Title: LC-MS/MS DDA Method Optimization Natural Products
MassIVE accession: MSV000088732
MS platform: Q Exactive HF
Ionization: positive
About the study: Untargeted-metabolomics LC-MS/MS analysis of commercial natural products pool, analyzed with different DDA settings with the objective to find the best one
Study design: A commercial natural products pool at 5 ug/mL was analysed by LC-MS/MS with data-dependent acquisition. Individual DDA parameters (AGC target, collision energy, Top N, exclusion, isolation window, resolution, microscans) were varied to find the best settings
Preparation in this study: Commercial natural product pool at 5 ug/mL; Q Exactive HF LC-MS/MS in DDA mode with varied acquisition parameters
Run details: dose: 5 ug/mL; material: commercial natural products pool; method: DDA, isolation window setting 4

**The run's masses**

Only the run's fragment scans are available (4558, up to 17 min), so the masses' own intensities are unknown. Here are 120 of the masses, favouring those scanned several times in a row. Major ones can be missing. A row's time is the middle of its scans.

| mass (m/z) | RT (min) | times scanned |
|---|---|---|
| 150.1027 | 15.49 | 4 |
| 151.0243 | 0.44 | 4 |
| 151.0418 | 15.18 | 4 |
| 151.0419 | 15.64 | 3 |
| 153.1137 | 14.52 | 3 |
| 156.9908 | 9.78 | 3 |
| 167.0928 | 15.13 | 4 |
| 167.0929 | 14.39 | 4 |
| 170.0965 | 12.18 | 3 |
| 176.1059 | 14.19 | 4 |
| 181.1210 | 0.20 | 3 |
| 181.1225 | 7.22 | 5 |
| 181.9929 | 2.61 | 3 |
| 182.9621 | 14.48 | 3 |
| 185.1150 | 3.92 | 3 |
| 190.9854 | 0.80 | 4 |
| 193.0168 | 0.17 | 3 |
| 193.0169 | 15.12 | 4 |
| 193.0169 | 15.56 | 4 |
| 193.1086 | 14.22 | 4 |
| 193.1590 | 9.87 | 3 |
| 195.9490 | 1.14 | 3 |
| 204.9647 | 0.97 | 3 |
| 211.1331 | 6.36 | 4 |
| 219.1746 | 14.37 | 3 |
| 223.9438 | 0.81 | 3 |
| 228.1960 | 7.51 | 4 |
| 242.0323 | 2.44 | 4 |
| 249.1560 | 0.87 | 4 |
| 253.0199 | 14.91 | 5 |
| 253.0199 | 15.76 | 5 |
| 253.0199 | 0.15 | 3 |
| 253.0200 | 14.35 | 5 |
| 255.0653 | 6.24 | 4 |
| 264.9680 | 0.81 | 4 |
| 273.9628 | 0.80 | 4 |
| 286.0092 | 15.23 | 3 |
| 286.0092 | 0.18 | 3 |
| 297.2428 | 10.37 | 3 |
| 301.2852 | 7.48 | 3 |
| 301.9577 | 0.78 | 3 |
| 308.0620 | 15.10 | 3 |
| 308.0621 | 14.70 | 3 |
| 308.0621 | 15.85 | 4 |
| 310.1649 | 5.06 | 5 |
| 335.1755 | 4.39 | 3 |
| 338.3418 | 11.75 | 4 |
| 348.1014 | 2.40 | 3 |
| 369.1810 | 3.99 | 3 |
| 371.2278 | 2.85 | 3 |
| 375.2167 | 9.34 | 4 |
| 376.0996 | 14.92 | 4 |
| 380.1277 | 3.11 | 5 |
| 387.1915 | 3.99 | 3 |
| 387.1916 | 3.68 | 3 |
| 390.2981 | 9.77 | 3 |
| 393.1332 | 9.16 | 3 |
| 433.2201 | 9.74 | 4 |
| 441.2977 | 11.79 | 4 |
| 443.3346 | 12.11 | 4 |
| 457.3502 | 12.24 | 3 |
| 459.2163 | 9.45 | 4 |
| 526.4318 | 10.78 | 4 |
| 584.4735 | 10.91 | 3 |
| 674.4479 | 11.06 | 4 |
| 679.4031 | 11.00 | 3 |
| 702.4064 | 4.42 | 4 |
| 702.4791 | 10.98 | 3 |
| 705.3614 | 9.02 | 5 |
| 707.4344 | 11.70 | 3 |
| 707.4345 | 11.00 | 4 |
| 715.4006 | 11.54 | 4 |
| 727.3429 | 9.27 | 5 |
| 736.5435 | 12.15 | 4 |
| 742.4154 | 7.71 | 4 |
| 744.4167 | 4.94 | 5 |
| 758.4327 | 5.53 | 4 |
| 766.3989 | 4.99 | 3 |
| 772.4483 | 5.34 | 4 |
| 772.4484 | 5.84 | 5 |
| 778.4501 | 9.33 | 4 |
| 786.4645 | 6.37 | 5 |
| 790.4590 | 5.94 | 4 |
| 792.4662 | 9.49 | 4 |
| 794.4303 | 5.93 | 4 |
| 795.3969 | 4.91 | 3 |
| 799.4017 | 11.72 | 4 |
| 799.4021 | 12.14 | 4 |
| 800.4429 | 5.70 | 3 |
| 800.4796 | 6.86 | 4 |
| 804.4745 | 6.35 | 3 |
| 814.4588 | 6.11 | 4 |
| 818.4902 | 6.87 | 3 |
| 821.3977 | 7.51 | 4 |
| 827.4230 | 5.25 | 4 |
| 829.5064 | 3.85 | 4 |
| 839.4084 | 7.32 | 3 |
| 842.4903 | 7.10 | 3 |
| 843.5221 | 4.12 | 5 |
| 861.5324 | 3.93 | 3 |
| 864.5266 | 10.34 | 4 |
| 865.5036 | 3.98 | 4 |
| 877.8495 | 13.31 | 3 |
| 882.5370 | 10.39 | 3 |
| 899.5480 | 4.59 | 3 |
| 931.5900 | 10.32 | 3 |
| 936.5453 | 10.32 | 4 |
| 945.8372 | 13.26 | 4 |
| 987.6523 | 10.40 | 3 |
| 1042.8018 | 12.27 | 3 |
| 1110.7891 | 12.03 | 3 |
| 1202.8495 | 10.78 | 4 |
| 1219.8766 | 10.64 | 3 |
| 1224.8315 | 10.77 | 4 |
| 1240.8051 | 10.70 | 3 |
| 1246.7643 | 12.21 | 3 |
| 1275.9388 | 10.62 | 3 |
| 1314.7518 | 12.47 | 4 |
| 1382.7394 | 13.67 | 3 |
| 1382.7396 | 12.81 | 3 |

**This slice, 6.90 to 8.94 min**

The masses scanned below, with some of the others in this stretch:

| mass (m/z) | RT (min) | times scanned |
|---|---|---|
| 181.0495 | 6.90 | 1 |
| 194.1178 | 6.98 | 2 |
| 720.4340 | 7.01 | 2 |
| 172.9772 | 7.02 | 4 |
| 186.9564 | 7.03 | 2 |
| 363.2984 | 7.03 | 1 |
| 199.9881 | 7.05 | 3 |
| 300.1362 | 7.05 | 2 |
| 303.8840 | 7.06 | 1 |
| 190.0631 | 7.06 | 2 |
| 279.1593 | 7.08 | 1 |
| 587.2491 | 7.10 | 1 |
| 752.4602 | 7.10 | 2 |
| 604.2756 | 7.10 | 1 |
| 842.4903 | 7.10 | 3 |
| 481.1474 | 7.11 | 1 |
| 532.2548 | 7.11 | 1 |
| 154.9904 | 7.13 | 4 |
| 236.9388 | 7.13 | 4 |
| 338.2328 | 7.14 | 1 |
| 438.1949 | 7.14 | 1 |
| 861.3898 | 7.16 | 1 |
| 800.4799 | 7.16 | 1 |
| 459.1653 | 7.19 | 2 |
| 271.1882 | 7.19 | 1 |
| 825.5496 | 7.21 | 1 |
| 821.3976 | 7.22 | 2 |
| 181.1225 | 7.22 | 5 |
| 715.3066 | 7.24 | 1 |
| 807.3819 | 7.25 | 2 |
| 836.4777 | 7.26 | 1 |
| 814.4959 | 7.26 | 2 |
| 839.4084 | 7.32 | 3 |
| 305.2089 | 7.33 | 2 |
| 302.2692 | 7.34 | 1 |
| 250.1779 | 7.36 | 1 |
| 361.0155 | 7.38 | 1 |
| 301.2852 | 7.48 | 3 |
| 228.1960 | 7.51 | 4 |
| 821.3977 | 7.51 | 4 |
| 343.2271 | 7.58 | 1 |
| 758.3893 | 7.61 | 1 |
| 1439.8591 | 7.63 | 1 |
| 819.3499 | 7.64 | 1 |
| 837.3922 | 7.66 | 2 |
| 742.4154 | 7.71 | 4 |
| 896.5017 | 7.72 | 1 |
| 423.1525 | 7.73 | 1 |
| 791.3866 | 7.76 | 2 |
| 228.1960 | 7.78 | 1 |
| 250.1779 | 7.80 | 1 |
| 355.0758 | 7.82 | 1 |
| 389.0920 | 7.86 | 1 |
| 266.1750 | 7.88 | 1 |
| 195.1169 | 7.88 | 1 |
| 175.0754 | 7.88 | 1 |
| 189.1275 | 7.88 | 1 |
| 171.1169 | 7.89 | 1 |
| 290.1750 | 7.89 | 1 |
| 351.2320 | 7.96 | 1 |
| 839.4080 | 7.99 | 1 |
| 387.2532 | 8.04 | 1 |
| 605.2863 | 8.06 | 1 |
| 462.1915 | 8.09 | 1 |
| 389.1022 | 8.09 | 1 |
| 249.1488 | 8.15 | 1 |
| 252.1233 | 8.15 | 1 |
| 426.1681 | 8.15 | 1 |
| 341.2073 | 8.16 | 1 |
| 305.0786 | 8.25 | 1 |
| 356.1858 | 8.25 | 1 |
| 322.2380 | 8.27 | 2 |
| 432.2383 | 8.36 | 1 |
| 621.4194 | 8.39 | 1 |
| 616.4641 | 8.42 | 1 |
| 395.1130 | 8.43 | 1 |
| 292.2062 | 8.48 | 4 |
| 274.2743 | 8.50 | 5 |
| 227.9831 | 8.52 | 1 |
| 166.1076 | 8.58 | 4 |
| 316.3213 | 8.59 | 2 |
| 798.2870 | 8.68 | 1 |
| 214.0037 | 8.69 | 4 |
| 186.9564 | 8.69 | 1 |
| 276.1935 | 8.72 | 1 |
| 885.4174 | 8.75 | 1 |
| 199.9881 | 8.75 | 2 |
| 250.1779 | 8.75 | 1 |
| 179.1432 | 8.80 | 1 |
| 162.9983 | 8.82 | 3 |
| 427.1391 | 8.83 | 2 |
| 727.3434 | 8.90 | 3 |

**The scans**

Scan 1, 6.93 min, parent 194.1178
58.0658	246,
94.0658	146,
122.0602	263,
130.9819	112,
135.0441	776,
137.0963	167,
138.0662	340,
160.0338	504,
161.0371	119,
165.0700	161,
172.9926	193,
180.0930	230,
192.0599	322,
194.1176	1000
Ion C11H16NO2+, likely [M+H]+ of C11H15NO2; structure open.

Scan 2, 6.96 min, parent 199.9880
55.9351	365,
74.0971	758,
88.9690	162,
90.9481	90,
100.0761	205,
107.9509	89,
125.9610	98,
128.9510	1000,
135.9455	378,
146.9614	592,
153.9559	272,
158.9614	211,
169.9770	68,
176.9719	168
Reads as inorganic or metal-containing ion. Confidence 0.80.

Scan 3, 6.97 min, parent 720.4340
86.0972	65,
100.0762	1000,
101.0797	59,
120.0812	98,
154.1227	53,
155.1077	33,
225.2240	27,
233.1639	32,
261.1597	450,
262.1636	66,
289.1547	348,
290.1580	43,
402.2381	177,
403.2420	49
Likely Carfilzomib, CC(C)CC(NC(=O)C(CCc1ccccc1)NC(=O)CN1CCOCC1)C(=O)NC(Cc1ccccc1)C(=O)NC(CC(C)C)C(=O)C1(C)CO1 or a close isomer (C40H57N5O7, [M+H]+). Confidence 0.80.
Assigned peaks:
- m/z 289.1547 C16H21N2O3+
- m/z 261.1597 C15H21N2O2+
- m/z 154.1227 C9H16NO+
- m/z 120.0812 C8H10N+
- m/z 100.0762 C5H10NO+
- m/z 86.0972 C5H12N+

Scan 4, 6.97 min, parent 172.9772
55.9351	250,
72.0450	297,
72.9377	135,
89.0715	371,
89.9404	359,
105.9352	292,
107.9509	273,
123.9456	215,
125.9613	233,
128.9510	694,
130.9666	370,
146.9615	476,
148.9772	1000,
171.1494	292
Reads as inorganic or metal-containing ion. Confidence 0.80.

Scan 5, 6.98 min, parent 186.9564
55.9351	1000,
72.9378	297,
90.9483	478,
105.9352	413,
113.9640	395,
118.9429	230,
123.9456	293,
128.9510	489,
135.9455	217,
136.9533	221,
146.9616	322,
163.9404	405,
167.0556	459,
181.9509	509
Reads as inorganic or metal-containing ion. Confidence 0.80.

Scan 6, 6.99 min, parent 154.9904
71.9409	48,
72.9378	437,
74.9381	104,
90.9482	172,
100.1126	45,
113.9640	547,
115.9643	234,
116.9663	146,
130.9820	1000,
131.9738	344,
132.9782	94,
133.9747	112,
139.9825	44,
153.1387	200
Reads as inorganic or metal-containing ion. Confidence 0.80.

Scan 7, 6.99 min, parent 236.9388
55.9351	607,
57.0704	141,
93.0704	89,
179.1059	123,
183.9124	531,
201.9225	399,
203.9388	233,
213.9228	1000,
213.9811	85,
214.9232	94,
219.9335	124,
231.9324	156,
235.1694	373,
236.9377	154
Reads as inorganic or metal-containing ion. Confidence 0.80.

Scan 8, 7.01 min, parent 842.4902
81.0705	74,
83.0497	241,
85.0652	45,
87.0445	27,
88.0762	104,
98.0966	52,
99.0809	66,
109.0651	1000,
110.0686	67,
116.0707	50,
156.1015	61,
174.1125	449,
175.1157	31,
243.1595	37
[M+H]+ of C43H71NO15; a weak lead is CCCCCC(=O)OC1C(C)OC(OC2C(C)OC(OC3C(CC=O)CC(C)C(O)C=CC=CCC(C)OC(=O)CC(OC(C)=O)C3OC)C(O)C2N(C)C)CC1(C)O or something close to it. Confidence 0.53.
Candidates for C43H71NO15 [M+H]+, with the chance of each:
- CCCCCC(=O)OC1C(C)OC(OC2C(C)OC(OC3C(CC=O)CC(C)C(O)C=CC=CCC(C)OC(=O)CC(OC(C)=O)C3OC)C(O)C2N(C)C)CC1(C)O (0.16)
- COC1C(OC(C)=O)CC(=O)OC(C)CC=CC=CC(O)C(C)CC(CC=O)C1OC1OC(C)C(OC2CC(C)(O)C(OC(=O)CCC(C)C)C(C)O2)C(N(C)C)C1O (0.10)
- CCC(=O)OC1CC(=O)OC(C)CC=CC=CC(O)C(C)CC(CC=O)C(OC2OC(C)C(OC3CC(C)(O)C(OC(=O)CC(C)C)C(C)O3)C(N(C)C)C2O)C1OC (0.03)
- something else (0.71)
Assigned peaks:
- m/z 174.1125 C8H16NO3+
- m/z 156.1015 C8H14NO2+
- m/z 116.0707 C5H10NO2+
- m/z 109.0651 C7H9O+
- m/z 99.0809 C6H11O+
- m/z 98.0966 C6H12N+
- m/z 88.0762 C4H10NO+
- m/z 85.0652 C5H9O+
- m/z 83.0497 C5H7O+
- m/z 81.0705 C6H9+

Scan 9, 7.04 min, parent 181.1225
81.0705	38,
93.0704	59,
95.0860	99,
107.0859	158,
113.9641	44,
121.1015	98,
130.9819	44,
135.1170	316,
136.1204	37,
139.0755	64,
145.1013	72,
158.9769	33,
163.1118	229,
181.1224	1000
Likely Dihydroactinidiolide, CC1(C)CCCC2(C)OC(=O)C=C12 (C11H16O2, [M+H]+). Confidence 0.82.
Candidates for C11H16O2 [M+H]+, with the chance of each:
- Dihydroactinidiolide, CC1(C)CCCC2(C)OC(=O)C=C12 (0.82)
- something else (0.18)
Assigned peaks:
- m/z 181.1224 C11H17O2+ precursor
- m/z 163.1118 C11H15O+
- m/z 145.1013 C11H13+
- m/z 139.0755 C8H11O2+
- m/z 135.1170 C10H15+
- m/z 121.1015 C9H13+
- m/z 107.0859 C8H11+
- m/z 95.0860 C7H11+
- m/z 93.0704 C7H9+
- m/z 81.0705 C6H9+

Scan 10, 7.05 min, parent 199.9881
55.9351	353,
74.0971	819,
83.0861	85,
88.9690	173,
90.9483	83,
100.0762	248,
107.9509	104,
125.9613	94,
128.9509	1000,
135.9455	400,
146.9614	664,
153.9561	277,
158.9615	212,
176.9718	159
Reads as inorganic or metal-containing ion. Confidence 0.80.

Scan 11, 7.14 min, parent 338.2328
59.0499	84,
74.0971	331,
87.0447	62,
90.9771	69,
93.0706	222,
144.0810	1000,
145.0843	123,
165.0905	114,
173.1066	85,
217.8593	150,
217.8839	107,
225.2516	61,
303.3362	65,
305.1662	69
Tentative composition C19H32NO4+. Confidence 0.87.
Assigned peaks:
- m/z 165.0905 C10H13O2+
- m/z 144.0810 C10H10N+
- m/z 93.0706 C7H9+
- m/z 87.0447 C4H7O2+
- m/z 74.0971 C4H12N+
- m/z 59.0499 C3H7O+

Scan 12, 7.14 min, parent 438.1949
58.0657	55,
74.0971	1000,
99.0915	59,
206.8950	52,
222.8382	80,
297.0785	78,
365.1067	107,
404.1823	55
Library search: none. No formula scored well. Low-mass fragments fit 99.0915 C5H11N2+, 58.0657 C3H8N+.

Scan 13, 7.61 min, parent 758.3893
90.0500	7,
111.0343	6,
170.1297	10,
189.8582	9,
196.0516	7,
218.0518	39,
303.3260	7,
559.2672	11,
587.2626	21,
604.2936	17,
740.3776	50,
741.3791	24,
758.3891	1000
Tentative composition C40H57KN5O7+. This ion alone may not settle the call. Confidence 0.68.
Assigned peaks:
- m/z 758.3891 C40H57KN5O7+ precursor
- m/z 740.3776 C40H55KN5O6+
- m/z 604.2936 C33H45KN2O6+•
- m/z 587.2626 C31H40KN4O5+
- m/z 218.0518 C5H8N5O5+
- m/z 196.0516 C11H6N3O+
- m/z 170.1297 C8H16N3O+

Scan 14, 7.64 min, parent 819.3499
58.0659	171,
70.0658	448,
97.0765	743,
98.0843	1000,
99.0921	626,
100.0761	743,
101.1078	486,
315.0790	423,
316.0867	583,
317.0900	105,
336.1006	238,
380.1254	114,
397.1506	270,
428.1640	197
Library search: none. No formula scored well. Low-mass fragments fit 101.1078 C5H13N2+, 100.0761 C5H10NO+, 99.0921 C5H11N2+, 97.0765 C5H9N2+.

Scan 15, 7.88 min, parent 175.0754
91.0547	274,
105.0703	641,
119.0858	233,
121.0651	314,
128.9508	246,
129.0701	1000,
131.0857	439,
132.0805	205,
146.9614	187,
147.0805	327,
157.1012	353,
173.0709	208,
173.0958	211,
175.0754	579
Composition C11H11O2+; not identified further. A better scan would help confirm this. Confidence 0.97.
Assigned peaks:
- m/z 175.0754 C11H11O2+ precursor
- m/z 147.0805 C10H11O+
- m/z 131.0857 C10H11+
- m/z 129.0701 C10H9+
- m/z 121.0651 C8H9O+
- m/z 119.0858 C9H11+
- m/z 105.0703 C8H9+
- m/z 91.0547 C7H7+

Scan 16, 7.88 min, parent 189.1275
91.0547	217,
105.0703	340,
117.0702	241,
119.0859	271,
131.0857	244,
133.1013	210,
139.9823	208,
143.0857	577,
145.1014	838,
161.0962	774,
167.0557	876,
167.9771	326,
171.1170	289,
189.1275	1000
Composition C13H17O+; not identified further. Confidence 1.00.
Assigned peaks:
- m/z 189.1275 C13H17O+ precursor
- m/z 171.1170 C13H15+
- m/z 161.0962 C11H13O+
- m/z 145.1014 C11H13+
- m/z 143.0857 C11H11+
- m/z 133.1013 C10H13+
- m/z 131.0857 C10H11+
- m/z 119.0859 C9H11+
- m/z 117.0702 C9H9+
- m/z 105.0703 C8H9+
- m/z 91.0547 C7H7+

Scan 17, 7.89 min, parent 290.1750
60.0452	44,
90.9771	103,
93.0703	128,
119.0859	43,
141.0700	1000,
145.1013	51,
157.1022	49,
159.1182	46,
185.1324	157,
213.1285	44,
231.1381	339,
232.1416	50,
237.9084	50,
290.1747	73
Ion C17H24NO3+, likely [M+NH4]+ of C17H20O3; structure open. Confidence 0.87.
Assigned peaks:
- m/z 290.1747 C17H24NO3+ precursor
- m/z 231.1381 C15H19O2+
- m/z 213.1285 C15H17O+
- m/z 185.1324 C14H17+
- m/z 157.1022 C12H13+
- m/z 145.1013 C11H13+
- m/z 141.0700 C11H9+
- m/z 119.0859 C9H11+
- m/z 93.0703 C7H9+

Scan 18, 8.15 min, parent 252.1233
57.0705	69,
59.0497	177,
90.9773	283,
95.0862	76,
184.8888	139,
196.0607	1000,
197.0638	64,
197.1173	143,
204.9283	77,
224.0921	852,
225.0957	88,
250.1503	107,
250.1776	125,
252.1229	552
Ion C13H18NO4+, likely [M+H]+ of C13H17NO4; structure open. Confidence 0.81.
Candidates for C13H17NO4 [M+H]+, with the chance of each:
- CCOC(=O)c1cc(C(=O)OCC)c(C)nc1C (0.31)
- something else (0.69)
Assigned peaks:
- m/z 252.1229 C13H18NO4+ precursor
- m/z 224.0921 C11H14NO4+
- m/z 197.1173 C11H17O3+
- m/z 196.0607 C9H10NO4+
- m/z 95.0862 C7H11+
- m/z 59.0497 C3H7O+
- m/z 57.0705 C4H9+

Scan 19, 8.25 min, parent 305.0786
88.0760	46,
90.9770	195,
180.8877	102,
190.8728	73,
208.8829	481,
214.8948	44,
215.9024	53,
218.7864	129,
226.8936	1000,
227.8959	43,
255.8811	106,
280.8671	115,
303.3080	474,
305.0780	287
Composition C17H14NaO4+; not identified further. This ion alone may not settle the call. Some main peaks are unassigned, so the spectrum may be mixed.

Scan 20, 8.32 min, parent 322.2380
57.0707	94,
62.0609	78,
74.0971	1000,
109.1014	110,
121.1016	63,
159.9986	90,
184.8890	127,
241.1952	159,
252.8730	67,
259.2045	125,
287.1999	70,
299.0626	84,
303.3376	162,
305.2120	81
Tentative composition C19H32NO3+. A better scan would help confirm this. Confidence 0.74.
Candidates for C19H32NO3 [M]+, with the chance of each:
- CC[N+](C)(C)CC1C(=O)OC23C(CCC4(C)OC42)C(C)CCC13 (0.26)
- something else (0.74)
Assigned peaks:
- m/z 305.2120 C19H29O3+
- m/z 241.1952 C18H25+
- m/z 121.1016 C9H13+
- m/z 109.1014 C8H13+
- m/z 74.0971 C4H12N+
- m/z 62.0609 C2H8NO+
- m/z 57.0707 C4H9+

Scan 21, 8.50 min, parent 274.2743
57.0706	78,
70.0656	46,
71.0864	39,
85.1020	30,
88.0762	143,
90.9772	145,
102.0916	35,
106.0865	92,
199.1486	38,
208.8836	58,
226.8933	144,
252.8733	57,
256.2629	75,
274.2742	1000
Composition C16H36NO2+; not identified further.

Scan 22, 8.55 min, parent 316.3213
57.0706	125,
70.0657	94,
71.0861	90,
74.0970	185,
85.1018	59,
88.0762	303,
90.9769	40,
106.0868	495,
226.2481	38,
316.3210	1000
Composition C19H42NO2+; not identified further. Confidence 1.00.
Assigned peaks:
- m/z 316.3210 C19H42NO2+ precursor
- m/z 85.1018 C6H13+
- m/z 71.0861 C5H11+
- m/z 57.0706 C4H9+

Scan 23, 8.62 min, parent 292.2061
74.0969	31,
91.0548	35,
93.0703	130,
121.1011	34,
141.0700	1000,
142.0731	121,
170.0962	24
Composition C21H26N+; not identified further. Confidence 1.00.
Assigned peaks:
- m/z 141.0700 C11H9+
- m/z 93.0703 C7H9+

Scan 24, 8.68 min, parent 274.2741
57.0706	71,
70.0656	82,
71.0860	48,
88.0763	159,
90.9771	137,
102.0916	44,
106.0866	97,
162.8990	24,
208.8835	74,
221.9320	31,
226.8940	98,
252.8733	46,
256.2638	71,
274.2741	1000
Ion C16H36NO2+, likely [M+H]+ of C16H35NO2; structure open. Confidence 0.94.
Candidates, with the chance of each:
- Lauryldiethanolamine, CCCCCCCCCCCCN(CCO)CCO as [M+H]+ (0.39)
- Palmitic acid, CCCCCCCCCCCCCCCC(=O)O as [M+NH4]+ (0.25)
- something else (0.36)
Assigned peaks:
- m/z 274.2741 C16H36NO2+ precursor
- m/z 256.2638 C16H34NO+
- m/z 106.0866 C4H12NO2+
- m/z 102.0916 C5H12NO+
- m/z 88.0763 C4H10NO+
- m/z 71.0860 C5H11+
- m/z 70.0656 C4H8N+
- m/z 57.0706 C4H9+

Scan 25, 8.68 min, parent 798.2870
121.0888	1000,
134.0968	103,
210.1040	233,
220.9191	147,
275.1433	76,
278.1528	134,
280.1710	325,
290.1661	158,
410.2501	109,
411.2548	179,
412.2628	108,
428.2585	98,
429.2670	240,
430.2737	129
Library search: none. No formula scored well. Low-mass fragments fit 134.0968 C9H12N+.

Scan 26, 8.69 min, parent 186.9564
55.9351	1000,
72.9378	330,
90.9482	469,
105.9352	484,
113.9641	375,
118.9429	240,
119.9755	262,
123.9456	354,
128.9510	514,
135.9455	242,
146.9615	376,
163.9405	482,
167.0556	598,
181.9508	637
Reads as inorganic or metal-containing ion. Confidence 0.80.

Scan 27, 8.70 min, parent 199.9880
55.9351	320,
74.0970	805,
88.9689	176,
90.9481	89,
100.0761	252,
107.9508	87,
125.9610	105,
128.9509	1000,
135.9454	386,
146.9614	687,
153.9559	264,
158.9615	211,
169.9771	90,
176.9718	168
Reads as inorganic or metal-containing ion. Confidence 0.80.

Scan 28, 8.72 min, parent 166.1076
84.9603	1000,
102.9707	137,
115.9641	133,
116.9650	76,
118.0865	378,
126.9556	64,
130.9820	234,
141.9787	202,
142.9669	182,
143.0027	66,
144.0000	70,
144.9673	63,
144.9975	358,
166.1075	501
Tentative composition C6H16NO4+. Some main peaks are unassigned, so the spectrum may be mixed.

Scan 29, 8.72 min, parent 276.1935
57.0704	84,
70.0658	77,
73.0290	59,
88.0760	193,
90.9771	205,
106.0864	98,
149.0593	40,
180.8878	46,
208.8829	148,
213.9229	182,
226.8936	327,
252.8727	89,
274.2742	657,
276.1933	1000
Composition C15H27NNaO2+; not identified further. This ion alone may not settle the call. Some main peaks are unassigned, so the spectrum may be mixed.

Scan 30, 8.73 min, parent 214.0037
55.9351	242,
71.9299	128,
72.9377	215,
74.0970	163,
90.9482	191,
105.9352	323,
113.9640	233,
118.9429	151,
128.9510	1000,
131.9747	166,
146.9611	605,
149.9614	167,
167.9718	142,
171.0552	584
Reads as inorganic or metal-containing ion. Confidence 0.80.

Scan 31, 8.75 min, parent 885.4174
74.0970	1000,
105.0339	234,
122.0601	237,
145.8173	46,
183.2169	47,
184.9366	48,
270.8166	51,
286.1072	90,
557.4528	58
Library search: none. No formula scored well. Low-mass fragments fit 122.0601 C7H8NO+, 74.0970 C4H12N+.

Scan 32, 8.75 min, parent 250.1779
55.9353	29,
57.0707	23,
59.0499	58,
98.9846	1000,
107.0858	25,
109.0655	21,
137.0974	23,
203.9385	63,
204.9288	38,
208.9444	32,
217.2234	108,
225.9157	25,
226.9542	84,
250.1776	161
Reads as inorganic or metal-containing ion. Confidence 0.80.

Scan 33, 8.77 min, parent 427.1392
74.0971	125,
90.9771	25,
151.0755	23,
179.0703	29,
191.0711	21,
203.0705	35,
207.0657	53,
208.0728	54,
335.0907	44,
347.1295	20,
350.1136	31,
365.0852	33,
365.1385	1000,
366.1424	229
[M+H]+ of C23H22O8; best candidate, uncertain: 11-Hydroxytephrosin, COc1cc2c(cc1OC)C1(O)C(=O)c3c(O)cc4c(c3OC1CO2)C=CC(C)(C)O4. Confidence 0.51.
Candidates for C23H22O8 [M+H]+, with the chance of each:
- 11-Hydroxytephrosin, COc1cc2c(cc1OC)C1(O)C(=O)c3c(O)cc4c(c3OC1CO2)C=CC(C)(C)O4 (0.51)
- COc1cc2c(cc1OC)C(=O)C(Oc1c(C(=O)O)ccc3c1C=CC(C)(C)O3)CO2 (0.06)
- C=C(C)C1Cc2c(ccc(C(=O)O)c2OC2COc3cc(OC)c(OC)cc3C2=O)O1 (0.03)
- something else (0.40)
Assigned peaks:
- m/z 365.1385 C22H21O5+
- m/z 207.0657 C11H11O4+

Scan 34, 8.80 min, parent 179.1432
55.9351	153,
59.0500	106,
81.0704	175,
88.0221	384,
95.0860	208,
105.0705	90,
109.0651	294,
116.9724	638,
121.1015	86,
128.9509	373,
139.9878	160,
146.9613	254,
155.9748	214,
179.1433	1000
Ion C12H19O+, likely [M+H]+ of C12H18O; structure open.

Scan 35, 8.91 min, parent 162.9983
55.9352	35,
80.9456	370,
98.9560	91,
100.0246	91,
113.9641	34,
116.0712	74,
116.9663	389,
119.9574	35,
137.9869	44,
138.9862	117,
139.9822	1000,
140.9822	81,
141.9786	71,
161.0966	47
Reads as inorganic or metal-containing ion. Confidence 0.80.

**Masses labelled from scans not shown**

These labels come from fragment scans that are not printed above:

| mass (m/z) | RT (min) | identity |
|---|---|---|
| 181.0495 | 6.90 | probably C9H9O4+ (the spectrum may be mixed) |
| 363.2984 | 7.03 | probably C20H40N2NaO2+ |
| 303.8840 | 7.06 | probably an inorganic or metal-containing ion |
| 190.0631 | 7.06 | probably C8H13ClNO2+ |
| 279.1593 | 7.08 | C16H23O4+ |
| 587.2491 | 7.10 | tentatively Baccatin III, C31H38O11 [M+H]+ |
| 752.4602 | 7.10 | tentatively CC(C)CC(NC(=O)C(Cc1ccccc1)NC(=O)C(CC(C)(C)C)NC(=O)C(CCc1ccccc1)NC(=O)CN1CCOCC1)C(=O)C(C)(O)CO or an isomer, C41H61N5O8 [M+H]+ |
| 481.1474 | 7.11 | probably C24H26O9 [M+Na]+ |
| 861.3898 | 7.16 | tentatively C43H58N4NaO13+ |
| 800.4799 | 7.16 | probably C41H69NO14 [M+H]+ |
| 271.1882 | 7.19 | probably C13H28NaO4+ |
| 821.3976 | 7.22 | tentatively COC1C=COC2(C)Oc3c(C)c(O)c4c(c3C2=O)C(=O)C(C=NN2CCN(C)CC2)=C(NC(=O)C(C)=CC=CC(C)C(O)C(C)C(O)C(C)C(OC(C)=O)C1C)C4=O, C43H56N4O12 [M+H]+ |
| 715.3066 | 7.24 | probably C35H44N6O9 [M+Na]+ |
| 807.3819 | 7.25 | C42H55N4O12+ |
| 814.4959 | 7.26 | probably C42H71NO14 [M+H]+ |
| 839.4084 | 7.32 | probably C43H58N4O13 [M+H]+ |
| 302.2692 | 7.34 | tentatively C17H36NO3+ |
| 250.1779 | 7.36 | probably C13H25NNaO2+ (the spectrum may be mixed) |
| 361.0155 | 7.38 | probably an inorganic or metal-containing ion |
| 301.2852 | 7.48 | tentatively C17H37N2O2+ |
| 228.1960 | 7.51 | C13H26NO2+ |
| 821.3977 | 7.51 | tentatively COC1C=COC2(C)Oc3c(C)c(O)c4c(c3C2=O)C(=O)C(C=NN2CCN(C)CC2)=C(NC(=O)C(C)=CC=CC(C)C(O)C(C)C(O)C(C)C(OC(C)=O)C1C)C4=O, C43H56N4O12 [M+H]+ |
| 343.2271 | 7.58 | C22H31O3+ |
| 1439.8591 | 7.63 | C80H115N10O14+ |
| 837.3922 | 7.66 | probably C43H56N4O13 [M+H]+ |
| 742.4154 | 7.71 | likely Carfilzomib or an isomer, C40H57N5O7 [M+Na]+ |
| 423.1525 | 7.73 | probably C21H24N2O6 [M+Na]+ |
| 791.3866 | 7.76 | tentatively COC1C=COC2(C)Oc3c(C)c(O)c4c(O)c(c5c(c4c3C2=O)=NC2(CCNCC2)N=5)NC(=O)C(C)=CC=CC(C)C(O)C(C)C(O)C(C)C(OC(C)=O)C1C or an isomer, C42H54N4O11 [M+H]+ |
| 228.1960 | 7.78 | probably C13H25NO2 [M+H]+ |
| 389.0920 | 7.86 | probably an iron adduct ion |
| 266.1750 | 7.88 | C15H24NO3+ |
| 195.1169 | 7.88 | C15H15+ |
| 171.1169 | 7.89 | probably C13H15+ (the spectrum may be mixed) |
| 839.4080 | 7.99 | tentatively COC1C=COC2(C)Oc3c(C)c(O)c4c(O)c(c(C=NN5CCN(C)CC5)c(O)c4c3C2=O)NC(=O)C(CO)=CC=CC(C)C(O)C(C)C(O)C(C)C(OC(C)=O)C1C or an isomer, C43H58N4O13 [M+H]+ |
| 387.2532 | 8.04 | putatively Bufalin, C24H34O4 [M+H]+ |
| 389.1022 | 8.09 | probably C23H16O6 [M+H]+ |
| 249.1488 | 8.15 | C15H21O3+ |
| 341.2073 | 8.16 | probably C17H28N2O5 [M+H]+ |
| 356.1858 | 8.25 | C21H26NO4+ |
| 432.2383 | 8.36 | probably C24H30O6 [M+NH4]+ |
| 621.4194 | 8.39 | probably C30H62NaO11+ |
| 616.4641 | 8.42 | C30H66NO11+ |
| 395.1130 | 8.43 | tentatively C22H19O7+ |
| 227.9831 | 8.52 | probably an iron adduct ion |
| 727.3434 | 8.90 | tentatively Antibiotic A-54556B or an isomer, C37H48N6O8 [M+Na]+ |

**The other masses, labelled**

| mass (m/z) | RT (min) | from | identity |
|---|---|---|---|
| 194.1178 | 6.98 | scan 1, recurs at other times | probably C11H15NO2 [M+H]+ (perhaps background, or a peak's tail) |
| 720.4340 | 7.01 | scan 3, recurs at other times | likely Carfilzomib or an isomer, C40H57N5O7 [M+H]+ (perhaps background, or a peak's tail) |
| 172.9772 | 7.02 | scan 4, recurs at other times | probably an inorganic or metal-containing ion (perhaps background, or a peak's tail) |
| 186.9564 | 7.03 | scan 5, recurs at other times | probably an inorganic or metal-containing ion (perhaps background, or a peak's tail) |
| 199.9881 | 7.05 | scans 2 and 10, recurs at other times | probably an inorganic or metal-containing ion (perhaps background, or a peak's tail) |
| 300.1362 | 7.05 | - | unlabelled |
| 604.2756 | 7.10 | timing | probably [M+NH4]+ of the molecule that gives 587.2491 (tentatively Baccatin III) |
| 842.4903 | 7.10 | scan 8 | tentatively CCCCCC(=O)OC1C(C)OC(OC2C(C)OC(OC3C(CC=O)CC(C)C(O)C=CC=CCC(C)OC(=O)CC(OC(C)=O)C3OC)C(O)C2N(C)C)CC1(C)O or an isomer, C43H71NO15 [M+H]+ |
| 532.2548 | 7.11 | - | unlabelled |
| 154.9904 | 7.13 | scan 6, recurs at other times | probably an inorganic or metal-containing ion (perhaps background, or a peak's tail) |
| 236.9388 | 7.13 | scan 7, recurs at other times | probably an inorganic or metal-containing ion (perhaps background, or a peak's tail) |
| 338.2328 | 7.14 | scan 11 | tentatively C19H32NO4+ |
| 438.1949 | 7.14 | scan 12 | unlabelled |
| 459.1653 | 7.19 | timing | probably [M+H]+ of the molecule that gives 481.1474 (C24H26O9) |
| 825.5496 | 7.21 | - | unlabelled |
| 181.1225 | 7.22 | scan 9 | likely Dihydroactinidiolide, C11H16O2 [M+H]+ |
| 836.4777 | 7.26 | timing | probably [M+Na]+ of the molecule that gives 814.4959 (C42H71NO14) |
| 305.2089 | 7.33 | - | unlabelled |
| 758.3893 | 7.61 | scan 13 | tentatively C40H57KN5O7+ |
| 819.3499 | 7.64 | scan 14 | unlabelled |
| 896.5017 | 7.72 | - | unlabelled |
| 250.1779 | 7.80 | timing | probably [M+Na]+ of the molecule that gives 228.1960 (C13H25NO2) |
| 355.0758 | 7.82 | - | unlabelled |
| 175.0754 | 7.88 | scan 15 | probably C11H11O2+ |
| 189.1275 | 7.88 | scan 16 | C13H17O+ |
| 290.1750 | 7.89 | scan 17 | probably C17H20O3 [M+NH4]+ |
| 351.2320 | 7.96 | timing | probably [M+H-2H2O]+ of the molecule that gives 387.2532 (putatively Bufalin) |
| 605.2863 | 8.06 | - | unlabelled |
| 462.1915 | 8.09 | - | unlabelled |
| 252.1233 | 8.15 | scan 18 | probably C13H17NO4 [M+H]+ |
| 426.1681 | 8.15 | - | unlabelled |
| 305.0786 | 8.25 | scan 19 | probably C17H14NaO4+ (the spectrum may be mixed) |
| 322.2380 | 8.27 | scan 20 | tentatively C19H32NO3+ |
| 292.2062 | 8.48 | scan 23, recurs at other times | C21H26N+ (perhaps background, or a peak's tail) |
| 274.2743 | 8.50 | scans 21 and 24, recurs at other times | probably C16H35NO2 [M+H]+ (perhaps background, or a peak's tail) |
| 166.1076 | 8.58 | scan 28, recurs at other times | tentatively C6H16NO4+ (the spectrum may be mixed) (perhaps background, or a peak's tail) |
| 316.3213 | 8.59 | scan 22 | C19H42NO2+ |
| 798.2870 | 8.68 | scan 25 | unlabelled |
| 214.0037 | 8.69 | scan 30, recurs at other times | probably an inorganic or metal-containing ion (perhaps background, or a peak's tail) |
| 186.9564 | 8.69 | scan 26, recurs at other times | probably an inorganic or metal-containing ion (perhaps background, or a peak's tail) |
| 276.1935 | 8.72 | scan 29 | probably C15H27NNaO2+ (the spectrum may be mixed) |
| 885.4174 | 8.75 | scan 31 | unlabelled |
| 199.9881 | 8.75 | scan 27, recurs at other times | probably an inorganic or metal-containing ion (perhaps background, or a peak's tail) |
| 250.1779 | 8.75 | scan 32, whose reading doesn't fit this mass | unlabelled |
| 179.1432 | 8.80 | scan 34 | probably C12H18O [M+H]+ |
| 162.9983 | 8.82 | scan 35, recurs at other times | probably an inorganic or metal-containing ion (perhaps background, or a peak's tail) |
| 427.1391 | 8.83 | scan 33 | tentatively 11-Hydroxytephrosin, C23H22O8 [M+H]+ |

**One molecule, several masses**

- At 7.10 min, 2 masses probably come from one molecule, tentatively Baccatin III (C31H38O11): 587.2491 [M+H]+ and 604.2756 [M+NH4]+.
- At 7.11 min, 2 masses probably come from one molecule, C24H26O9: 481.1474 [M+Na]+ and 459.1653 [M+H]+.
- At 7.26 min, 2 masses probably come from one molecule, C42H71NO14: 814.4959 [M+H]+ and 836.4777 [M+Na]+.
- At 7.78 min, 2 masses probably come from one molecule, C13H25NO2: 228.1960 [M+H]+ and 250.1779 [M+Na]+.
- At 8.04 min, 2 masses probably come from one molecule, putatively Bufalin (C24H34O4): 387.2532 [M+H]+ and 351.2320 [M+H-2H2O]+.